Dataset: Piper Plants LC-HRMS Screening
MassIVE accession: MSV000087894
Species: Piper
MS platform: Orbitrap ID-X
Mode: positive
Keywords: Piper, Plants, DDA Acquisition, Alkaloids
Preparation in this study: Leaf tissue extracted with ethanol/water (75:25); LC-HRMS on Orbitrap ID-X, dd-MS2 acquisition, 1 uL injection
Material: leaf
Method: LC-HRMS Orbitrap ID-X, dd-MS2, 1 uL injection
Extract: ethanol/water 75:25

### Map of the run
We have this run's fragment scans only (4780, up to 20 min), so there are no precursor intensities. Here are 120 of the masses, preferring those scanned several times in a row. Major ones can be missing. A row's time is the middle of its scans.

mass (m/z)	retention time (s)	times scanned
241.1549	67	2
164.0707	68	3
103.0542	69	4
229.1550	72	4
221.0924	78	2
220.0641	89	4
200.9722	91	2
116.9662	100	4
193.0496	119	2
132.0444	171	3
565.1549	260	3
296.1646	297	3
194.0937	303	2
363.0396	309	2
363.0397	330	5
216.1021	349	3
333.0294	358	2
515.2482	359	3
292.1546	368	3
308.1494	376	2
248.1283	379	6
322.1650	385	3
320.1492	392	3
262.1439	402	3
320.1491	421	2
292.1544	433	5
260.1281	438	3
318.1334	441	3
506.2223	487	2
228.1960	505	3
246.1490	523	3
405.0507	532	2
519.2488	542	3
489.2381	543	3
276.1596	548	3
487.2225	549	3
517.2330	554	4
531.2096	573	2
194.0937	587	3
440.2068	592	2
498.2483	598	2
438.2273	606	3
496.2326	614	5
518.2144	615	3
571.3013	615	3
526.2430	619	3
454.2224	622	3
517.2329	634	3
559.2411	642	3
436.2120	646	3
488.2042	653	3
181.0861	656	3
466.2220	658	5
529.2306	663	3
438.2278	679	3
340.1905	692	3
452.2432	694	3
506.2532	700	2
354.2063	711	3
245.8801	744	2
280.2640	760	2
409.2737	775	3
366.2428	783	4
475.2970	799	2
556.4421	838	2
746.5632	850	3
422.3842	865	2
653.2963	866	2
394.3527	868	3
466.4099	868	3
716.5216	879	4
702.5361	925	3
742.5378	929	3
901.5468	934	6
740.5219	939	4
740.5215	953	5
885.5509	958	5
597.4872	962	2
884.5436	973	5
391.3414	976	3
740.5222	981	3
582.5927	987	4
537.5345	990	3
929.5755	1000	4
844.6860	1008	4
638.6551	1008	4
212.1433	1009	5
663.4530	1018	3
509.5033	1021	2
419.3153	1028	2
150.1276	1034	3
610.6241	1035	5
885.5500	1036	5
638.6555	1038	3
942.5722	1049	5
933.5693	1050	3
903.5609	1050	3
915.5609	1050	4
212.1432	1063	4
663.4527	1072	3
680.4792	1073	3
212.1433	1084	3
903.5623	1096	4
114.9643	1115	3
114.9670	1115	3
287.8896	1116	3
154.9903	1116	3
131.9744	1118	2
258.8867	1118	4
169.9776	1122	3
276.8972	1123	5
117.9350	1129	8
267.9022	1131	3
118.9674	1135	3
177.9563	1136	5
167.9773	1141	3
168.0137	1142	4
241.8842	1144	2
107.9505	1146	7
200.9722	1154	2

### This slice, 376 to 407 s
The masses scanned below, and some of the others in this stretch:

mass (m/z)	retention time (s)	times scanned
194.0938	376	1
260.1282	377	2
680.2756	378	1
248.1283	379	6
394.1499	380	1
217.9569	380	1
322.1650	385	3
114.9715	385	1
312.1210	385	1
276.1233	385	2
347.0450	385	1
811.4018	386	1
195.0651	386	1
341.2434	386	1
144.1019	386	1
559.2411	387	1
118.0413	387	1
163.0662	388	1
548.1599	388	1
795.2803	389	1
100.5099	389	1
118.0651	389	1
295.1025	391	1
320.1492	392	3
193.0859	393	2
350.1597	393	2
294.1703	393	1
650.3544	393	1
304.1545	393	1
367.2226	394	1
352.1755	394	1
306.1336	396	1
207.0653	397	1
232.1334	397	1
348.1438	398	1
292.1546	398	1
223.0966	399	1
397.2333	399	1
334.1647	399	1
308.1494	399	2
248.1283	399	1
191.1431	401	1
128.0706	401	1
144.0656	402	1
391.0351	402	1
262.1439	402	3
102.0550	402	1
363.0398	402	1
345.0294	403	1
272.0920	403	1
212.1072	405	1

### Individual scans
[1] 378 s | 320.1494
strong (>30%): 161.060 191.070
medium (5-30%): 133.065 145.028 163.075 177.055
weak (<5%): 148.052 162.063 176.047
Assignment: Ion formula C17H22NO5+; adduct and structure open.
Peak assignments:
- m/z 133.065 C9H9O+ (loss of C8H13NO4)
- m/z 145.028 C9H5O2+ (loss of C8H17NO3)
- m/z 161.060 C10H9O2+ (loss of C7H13NO3)
- m/z 163.075 C10H11O2+ (loss of C7H11NO3)
- m/z 177.055 C10H9O3+ (loss of C7H13NO2)
- m/z 191.070 C11H11O3+ (loss of C6H11NO2)

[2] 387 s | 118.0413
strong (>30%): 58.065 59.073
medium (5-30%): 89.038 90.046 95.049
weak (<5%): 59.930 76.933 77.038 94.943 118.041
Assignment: Low-mass fragments fit 89.038 C7H5+, 58.065 C3H8N+.

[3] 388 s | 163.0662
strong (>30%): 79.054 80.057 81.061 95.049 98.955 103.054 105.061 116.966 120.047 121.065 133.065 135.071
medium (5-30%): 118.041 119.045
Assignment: Losses from the precursor: CO to 135.071.

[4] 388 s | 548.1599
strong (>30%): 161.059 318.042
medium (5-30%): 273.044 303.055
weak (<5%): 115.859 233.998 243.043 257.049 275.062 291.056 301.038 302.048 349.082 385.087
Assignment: Not annotated.

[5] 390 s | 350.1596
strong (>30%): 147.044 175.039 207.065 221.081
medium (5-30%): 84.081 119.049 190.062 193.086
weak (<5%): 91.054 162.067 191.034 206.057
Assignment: Ion formula C18H24NO6+; adduct and structure open.
Peak assignments:
- m/z 84.081 C5H10N+
- m/z 119.049 C8H7O+
- m/z 147.044 C9H7O2+
- m/z 175.039 C10H7O3+ (loss of C8H17NO3)
- m/z 190.062 C11H10O3+•
- m/z 193.086 C11H13O3+ (loss of C7H11NO3)
- m/z 207.065 C11H11O4+ (loss of C7H13NO2)
- m/z 221.081 C12H13O4+ (loss of C6H11NO2)

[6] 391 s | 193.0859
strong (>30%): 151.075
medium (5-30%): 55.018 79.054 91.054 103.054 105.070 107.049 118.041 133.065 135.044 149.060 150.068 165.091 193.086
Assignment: Ion formula C11H13O3+; adduct and structure open. Possibly formed in the source.
Peak assignments:
- m/z 55.018 C3H3O+ (loss of C8H10O2)
- m/z 79.054 C6H7+ (loss of C5H6O3)
- m/z 91.054 C7H7+ (loss of C4H6O3)
- m/z 103.054 C8H7+ (loss of C3H6O3)
- m/z 105.070 C8H9+ (loss of C3H4O3)
- m/z 107.049 C7H7O+ (loss of C4H6O2)
- m/z 133.065 C9H9O+ (loss of C2H4O2)
- m/z 135.044 C8H7O2+ (loss of C3H6O)
- m/z 149.060 C9H9O2+ (loss of C2H4O)
- m/z 151.075 C9H11O2+ (loss of C2H2O)
- m/z 165.091 C10H13O2+ (loss of CO)
- m/z 193.086 C11H13O3+ precursor

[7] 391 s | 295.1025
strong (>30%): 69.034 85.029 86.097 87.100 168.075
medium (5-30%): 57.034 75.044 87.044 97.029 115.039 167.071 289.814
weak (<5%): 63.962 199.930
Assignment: Low-mass fragments fit 97.029 C5H5O2+, 87.044 C4H7O2+, 86.097 C5H12N+, 85.029 C4H5O2+, 75.044 C3H7O2+, 69.034 C4H5O+, 57.034 C3H5O+.

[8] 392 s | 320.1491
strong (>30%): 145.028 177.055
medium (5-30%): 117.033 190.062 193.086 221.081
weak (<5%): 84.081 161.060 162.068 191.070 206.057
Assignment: Ion formula C17H22NO5+; adduct and structure open.
Peak assignments:
- m/z 117.033 C8H5O+
- m/z 145.028 C9H5O2+ (loss of C8H17NO3)
- m/z 161.060 C10H9O2+ (loss of C7H13NO3)
- m/z 177.055 C10H9O3+ (loss of C7H13NO2)
- m/z 190.062 C11H10O3+•
- m/z 193.086 C11H13O3+ (loss of C6H9NO2)
- m/z 221.081 C12H13O4+ (loss of C5H9NO)

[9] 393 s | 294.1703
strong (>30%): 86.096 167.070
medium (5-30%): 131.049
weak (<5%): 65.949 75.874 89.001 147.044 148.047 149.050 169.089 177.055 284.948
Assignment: Ion formula C16H24NO4+; adduct and structure open.
Peak assignments:
- m/z 86.096 C5H12N+
- m/z 131.049 C9H7O+ (loss of C7H17NO3)
- m/z 167.070 C9H11O3+ (loss of C7H13NO)

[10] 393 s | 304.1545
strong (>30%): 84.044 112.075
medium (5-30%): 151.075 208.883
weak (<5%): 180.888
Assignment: Ion formula C17H22NO4+; adduct and structure open.
Peak assignments:
- m/z 84.044 C4H6NO+
- m/z 112.075 C6H10NO+ (loss of C11H12O3)
- m/z 151.075 C9H11O2+ (loss of C8H11NO2)

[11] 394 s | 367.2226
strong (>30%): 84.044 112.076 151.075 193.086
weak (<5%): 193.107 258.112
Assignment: Ion C19H31N2O5+; neutral C19H30N2O5, RDBE 6; structure open.
Peak assignments:
- m/z 84.044 C4H6NO+
- m/z 112.076 C6H10NO+
- m/z 151.075 C9H11O2+
- m/z 193.086 C11H13O3+ (loss of C8H18N2O2)

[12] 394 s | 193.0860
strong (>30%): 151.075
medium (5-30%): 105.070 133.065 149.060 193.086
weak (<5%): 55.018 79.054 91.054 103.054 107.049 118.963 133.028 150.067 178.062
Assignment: Ion formula C11H13O3+; adduct and structure open.
Peak assignments:
- m/z 55.018 C3H3O+ (loss of C8H10O2)
- m/z 79.054 C6H7+ (loss of C5H6O3)
- m/z 91.054 C7H7+ (loss of C4H6O3)
- m/z 105.070 C8H9+ (loss of C3H4O3)
- m/z 133.065 C9H9O+ (loss of C2H4O2)
- m/z 149.060 C9H9O2+ (loss of C2H4O)
- m/z 151.075 C9H11O2+ (loss of C2H2O)
- m/z 193.086 C11H13O3+ precursor

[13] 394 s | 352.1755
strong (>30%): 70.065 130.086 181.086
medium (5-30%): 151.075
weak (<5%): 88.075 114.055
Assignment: Ion formula C18H26NO6+; adduct and structure open.
Peak assignments:
- m/z 70.065 C4H8N+
- m/z 130.086 C6H12NO2+
- m/z 151.075 C9H11O2+
- m/z 181.086 C10H13O3+ (loss of C8H13NO3)

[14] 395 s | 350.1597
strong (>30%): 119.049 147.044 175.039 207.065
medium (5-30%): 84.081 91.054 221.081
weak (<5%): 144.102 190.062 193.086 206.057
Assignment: Ion formula C18H24NO6+; adduct and structure open. Class: Cinnamic acids and derivatives.
Peak assignments:
- m/z 84.081 C5H10N+
- m/z 91.054 C7H7+
- m/z 119.049 C8H7O+
- m/z 147.044 C9H7O2+
- m/z 175.039 C10H7O3+ (loss of C8H17NO3)
- m/z 207.065 C11H11O4+ (loss of C7H13NO2)
- m/z 221.081 C12H13O4+ (loss of C6H11NO2)

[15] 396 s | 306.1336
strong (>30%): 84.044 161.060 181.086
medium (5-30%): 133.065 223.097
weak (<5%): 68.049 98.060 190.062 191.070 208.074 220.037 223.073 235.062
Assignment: Ion C16H20NO5+, likely [M+H]+ of C16H19NO5; structure open.
Possible structures for C16H19NO5 [M+H]+ (probability):
- 1-[3-(3,4,5-trimethoxyphenyl)propanoyl]-2H-pyrrol-5-one, COc1cc(CCC(=O)N2CC=CC2=O)cc(OC)c1OC, p=0.14
- other, p=0.86
Peak assignments:
- m/z 84.044 C4H6NO+
- m/z 133.065 C9H9O+ (loss of C7H11NO4)
- m/z 161.060 C10H9O2+ (loss of C6H11NO3)
- m/z 181.086 C10H13O3+ (loss of C6H7NO2)

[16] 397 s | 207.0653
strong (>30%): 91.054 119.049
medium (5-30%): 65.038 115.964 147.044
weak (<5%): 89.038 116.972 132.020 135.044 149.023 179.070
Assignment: Ion formula C11H11O4+; adduct and structure open. Class: Cinnamic acids and derivatives.
Peak assignments:
- m/z 65.038 C5H5+ (loss of C6H6O4)
- m/z 91.054 C7H7+ (loss of C4H4O4)
- m/z 119.049 C8H7O+ (loss of C3H4O3)
- m/z 147.044 C9H7O2+ (loss of C2H4O2)

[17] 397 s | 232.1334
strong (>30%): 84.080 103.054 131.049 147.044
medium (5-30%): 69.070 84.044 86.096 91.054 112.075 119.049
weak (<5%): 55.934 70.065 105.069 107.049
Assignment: Ion formula C14H18NO2+; adduct and structure open.
Possible structures for C14H17NO2 [M+H]+ (probability):
- 3-(4-hydroxyphenyl)-1-piperidin-1-ylprop-2-en-1-one, O=C(C=Cc1ccc(O)cc1)N1CCCCC1, p=0.26
- other, p=0.74
Peak assignments:
- m/z 69.070 C5H9+ (loss of C9H9NO2)
- m/z 84.044 C4H6NO+ (loss of C10H12O)
- m/z 84.080 C5H10N+ (loss of C9H8O2)
- m/z 86.096 C5H12N+ (loss of C9H6O2)
- m/z 91.054 C7H7+ (loss of C7H11NO2)
- m/z 103.054 C8H7+ (loss of C6H11NO2)
- m/z 112.075 C6H10NO+ (loss of C8H8O)
- m/z 119.049 C8H7O+ (loss of C6H11NO)
- m/z 131.049 C9H7O+ (loss of C5H11NO)
- m/z 147.044 C9H7O2+ (loss of C5H11N)

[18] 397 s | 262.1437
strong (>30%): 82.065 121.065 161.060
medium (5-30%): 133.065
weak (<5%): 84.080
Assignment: Ion formula C15H20NO3+; adduct and structure open.
Peak assignments:
- m/z 82.065 C5H8N+ (loss of C10H12O3)
- m/z 84.080 C5H10N+ (loss of C10H10O3)
- m/z 121.065 C8H9O+ (loss of C7H11NO2)
- m/z 133.065 C9H9O+ (loss of C6H11NO2)
- m/z 161.060 C10H9O2+ (loss of C5H11NO)

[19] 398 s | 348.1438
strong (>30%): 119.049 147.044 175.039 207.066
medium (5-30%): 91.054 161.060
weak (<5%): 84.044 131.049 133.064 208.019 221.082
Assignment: Ion formula C18H22NO6+; adduct and structure open. Class: Cinnamic acids and derivatives.
Peak assignments:
- m/z 91.054 C7H7+
- m/z 119.049 C8H7O+
- m/z 147.044 C9H7O2+
- m/z 161.060 C10H9O2+ (loss of C8H13NO4)
- m/z 175.039 C10H7O3+ (loss of C8H15NO3)
- m/z 207.066 C11H11O4+ (loss of C7H11NO2)

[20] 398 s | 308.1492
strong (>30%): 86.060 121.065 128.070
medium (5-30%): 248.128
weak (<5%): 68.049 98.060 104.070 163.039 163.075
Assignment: Ion formula C16H22NO5+; adduct and structure open. Class: Phenol ethers.
Peak assignments:
- m/z 86.060 C4H8NO+
- m/z 121.065 C8H9O+ (loss of C8H13NO4)
- m/z 128.070 C6H10NO2+ (loss of C10H12O3)
- m/z 248.128 C14H18NO3+ (loss of C2H4O2)

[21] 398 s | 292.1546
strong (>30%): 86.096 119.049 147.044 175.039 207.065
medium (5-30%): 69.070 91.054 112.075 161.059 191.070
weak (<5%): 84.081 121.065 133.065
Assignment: Ion formula C16H22NO4+; adduct and structure open. Class: Cinnamic acids and derivatives.
Peak assignments:
- m/z 69.070 C5H9+
- m/z 86.096 C5H12N+
- m/z 91.054 C7H7+
- m/z 112.075 C6H10NO+ (loss of C10H12O3)
- m/z 119.049 C8H7O+ (loss of C8H15NO3)
- m/z 147.044 C9H7O2+ (loss of C7H15NO2)
- m/z 161.059 C10H9O2+ (loss of C6H13NO2)
- m/z 175.039 C10H7O3+ (loss of C6H15NO)
- m/z 191.070 C11H11O3+ (loss of C5H11NO)
- m/z 207.065 C11H11O4+ (loss of C5H11N)

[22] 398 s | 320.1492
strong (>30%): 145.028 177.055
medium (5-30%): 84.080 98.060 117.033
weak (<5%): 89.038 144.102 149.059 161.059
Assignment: Ion formula C17H22NO5+; adduct and structure open.
Peak assignments:
- m/z 84.080 C5H10N+
- m/z 98.060 C5H8NO+
- m/z 117.033 C8H5O+
- m/z 145.028 C9H5O2+ (loss of C8H17NO3)
- m/z 177.055 C10H9O3+ (loss of C7H13NO2)

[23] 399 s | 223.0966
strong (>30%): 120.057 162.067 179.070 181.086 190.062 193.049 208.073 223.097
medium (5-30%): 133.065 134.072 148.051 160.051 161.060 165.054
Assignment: Ion formula C12H15O4+; adduct and structure open. Class: Indanes.
Peak assignments:
- m/z 120.057 C8H8O+•
- m/z 133.065 C9H9O+ (loss of C3H6O3)
- m/z 134.072 C9H10O+•
- m/z 148.051 C9H8O2+•
- m/z 160.051 C10H8O2+•
- m/z 161.060 C10H9O2+ (loss of C2H6O2)
- m/z 162.067 C10H10O2+•
- m/z 165.054 C9H9O3+ (loss of C3H6O)
- m/z 179.070 C10H11O3+ (loss of C2H4O)
- m/z 181.086 C10H13O3+ (loss of C2H2O)
- m/z 190.062 C11H10O3+•
- m/z 193.049 C10H9O4+ (loss of C2H6)
- m/z 208.073 C11H12O4+•
- m/z 223.097 C12H15O4+ precursor

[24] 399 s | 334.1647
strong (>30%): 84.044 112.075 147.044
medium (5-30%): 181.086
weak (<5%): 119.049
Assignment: Best ion formula, uncertain: C18H24NO5+.
Peak assignments:
- m/z 84.044 C4H6NO+
- m/z 112.075 C6H10NO+
- m/z 147.044 C9H7O2+ (loss of C9H17NO3)
- m/z 181.086 C10H13O3+ (loss of C8H11NO2)

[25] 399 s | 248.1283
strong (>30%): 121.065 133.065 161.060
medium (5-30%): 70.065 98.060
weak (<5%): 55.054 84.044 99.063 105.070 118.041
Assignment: Ion C14H18NO3+, likely [M+H]+ of C14H17NO3; structure open.
Peak assignments:
- m/z 70.065 C4H8N+ (loss of C10H10O3)
- m/z 98.060 C5H8NO+ (loss of C9H10O2)
- m/z 121.065 C8H9O+ (loss of C6H9NO2)
- m/z 133.065 C9H9O+ (loss of C5H9NO2)
- m/z 161.060 C10H9O2+ (loss of C4H9NO)

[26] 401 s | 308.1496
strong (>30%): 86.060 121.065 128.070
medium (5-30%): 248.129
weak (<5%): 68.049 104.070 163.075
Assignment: Ion formula C16H22NO5+; adduct and structure open. Class: Phenol ethers.
Peak assignments:
- m/z 86.060 C4H8NO+
- m/z 121.065 C8H9O+ (loss of C8H13NO4)
- m/z 128.070 C6H10NO2+ (loss of C10H12O3)
- m/z 248.129 C14H18NO3+ (loss of C2H4O2)

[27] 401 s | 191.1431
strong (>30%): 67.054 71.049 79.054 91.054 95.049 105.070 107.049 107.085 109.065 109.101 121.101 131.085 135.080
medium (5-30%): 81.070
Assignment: Ion formula C13H19O+; adduct and structure open.
Possible structures for C13H18O [M+H]+ (probability):
- 4-(2,6,6-trimethylcyclohex-2-en-1-ylidene)but-3-en-2-one, CC(=O)C=C=C1C(C)=CCCC1(C)C, p=0.23
- 4-(6,6-dimethyl-2-bicyclo[3.1.1]hept-2-enyl)but-3-en-2-one, CC(=O)C=CC1=CCC2CC1C2(C)C, p=0.15
- other, p=0.62
Peak assignments:
- m/z 67.054 C5H7+ (loss of C8H12O)
- m/z 71.049 C4H7O+ (loss of C9H12)
- m/z 79.054 C6H7+ (loss of C7H12O)
- m/z 81.070 C6H9+ (loss of C7H10O)
- m/z 91.054 C7H7+ (loss of C6H12O)
- m/z 95.049 C6H7O+ (loss of C7H12)
- m/z 105.070 C8H9+ (loss of C5H10O)
- m/z 107.049 C7H7O+ (loss of C6H12)
- m/z 107.085 C8H11+ (loss of C5H8O)
- m/z 109.065 C7H9O+ (loss of C6H10)
- m/z 109.101 C8H13+ (loss of C5H6O)
- m/z 121.101 C9H13+ (loss of C4H6O)
- m/z 131.085 C10H11+ (loss of C3H8O)
- m/z 135.080 C9H11O+ (loss of C4H8)

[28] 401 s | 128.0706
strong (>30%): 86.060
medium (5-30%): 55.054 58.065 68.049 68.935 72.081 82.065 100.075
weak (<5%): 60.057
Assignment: Ion formula C6H10NO2+; adduct and structure open.
Peak assignments:
- m/z 55.054 C4H7+ (loss of C2H3NO2)
- m/z 58.065 C3H8N+ (loss of C3H2O2)
- m/z 68.049 C4H6N+ (loss of C2H4O2)
- m/z 72.081 C4H10N+ (loss of C2O2)
- m/z 82.065 C5H8N+ (loss of CH2O2)
- m/z 86.060 C4H8NO+ (loss of C2H2O)
- m/z 100.075 C5H10NO+ (loss of CO)

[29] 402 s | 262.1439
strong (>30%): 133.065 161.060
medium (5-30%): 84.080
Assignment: Ion formula C15H20NO3+; adduct and structure open. Class: Cinnamic acids and derivatives.
Peak assignments:
- m/z 84.080 C5H10N+ (loss of C10H10O3)
- m/z 133.065 C9H9O+ (loss of C6H11NO2)
- m/z 161.060 C10H9O2+ (loss of C5H11NO)

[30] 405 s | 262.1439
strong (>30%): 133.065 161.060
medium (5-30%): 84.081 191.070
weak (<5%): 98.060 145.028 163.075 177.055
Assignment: Ion C15H20NO3+, likely [M+H]+ of C15H19NO3; structure open. Class: Cinnamic acids and derivatives.
Peak assignments:
- m/z 84.081 C5H10N+ (loss of C10H10O3)
- m/z 133.065 C9H9O+ (loss of C6H11NO2)
- m/z 161.060 C10H9O2+ (loss of C5H11NO)
- m/z 163.075 C10H11O2+ (loss of C5H9NO)
- m/z 191.070 C11H11O3+ (loss of C4H9N)

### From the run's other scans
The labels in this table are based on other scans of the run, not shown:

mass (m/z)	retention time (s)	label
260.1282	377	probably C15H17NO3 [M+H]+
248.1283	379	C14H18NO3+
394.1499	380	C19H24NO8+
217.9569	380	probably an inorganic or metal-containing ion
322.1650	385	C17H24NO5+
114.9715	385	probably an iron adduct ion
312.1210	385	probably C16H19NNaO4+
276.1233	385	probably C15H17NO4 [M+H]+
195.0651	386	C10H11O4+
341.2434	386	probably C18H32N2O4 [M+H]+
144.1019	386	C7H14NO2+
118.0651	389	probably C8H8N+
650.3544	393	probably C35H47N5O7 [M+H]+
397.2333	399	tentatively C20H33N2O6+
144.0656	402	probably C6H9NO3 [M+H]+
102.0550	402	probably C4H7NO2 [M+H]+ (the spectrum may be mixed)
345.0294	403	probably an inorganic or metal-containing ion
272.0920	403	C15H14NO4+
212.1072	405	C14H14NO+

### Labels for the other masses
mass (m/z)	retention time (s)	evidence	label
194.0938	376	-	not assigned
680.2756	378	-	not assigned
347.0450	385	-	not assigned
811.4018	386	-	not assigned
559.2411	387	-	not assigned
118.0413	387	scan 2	not assigned
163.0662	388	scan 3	not assigned
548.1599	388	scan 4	not assigned
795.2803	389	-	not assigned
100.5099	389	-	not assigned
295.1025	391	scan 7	not assigned
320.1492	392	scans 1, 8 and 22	C17H22NO5+
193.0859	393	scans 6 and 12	C11H13O3+
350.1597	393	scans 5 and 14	C18H24NO6+
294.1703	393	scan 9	C16H24NO4+
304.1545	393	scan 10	C17H22NO4+
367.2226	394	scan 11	C19H31N2O5+
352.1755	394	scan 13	C18H26NO6+
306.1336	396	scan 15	probably C16H19NO5 [M+H]+
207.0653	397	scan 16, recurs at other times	C11H11O4+ (perhaps background, or a peak's tail)
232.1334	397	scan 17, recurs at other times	C14H18NO2+ (perhaps background, or a peak's tail)
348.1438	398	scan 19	C18H22NO6+
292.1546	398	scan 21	C16H22NO4+
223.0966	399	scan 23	C12H15O4+
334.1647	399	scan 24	tentatively C18H24NO5+
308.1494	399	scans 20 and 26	C16H22NO5+
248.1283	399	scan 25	probably C14H17NO3 [M+H]+
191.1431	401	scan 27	C13H19O+
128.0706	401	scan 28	C6H10NO2+
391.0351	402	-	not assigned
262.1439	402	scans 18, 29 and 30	probably C15H19NO3 [M+H]+
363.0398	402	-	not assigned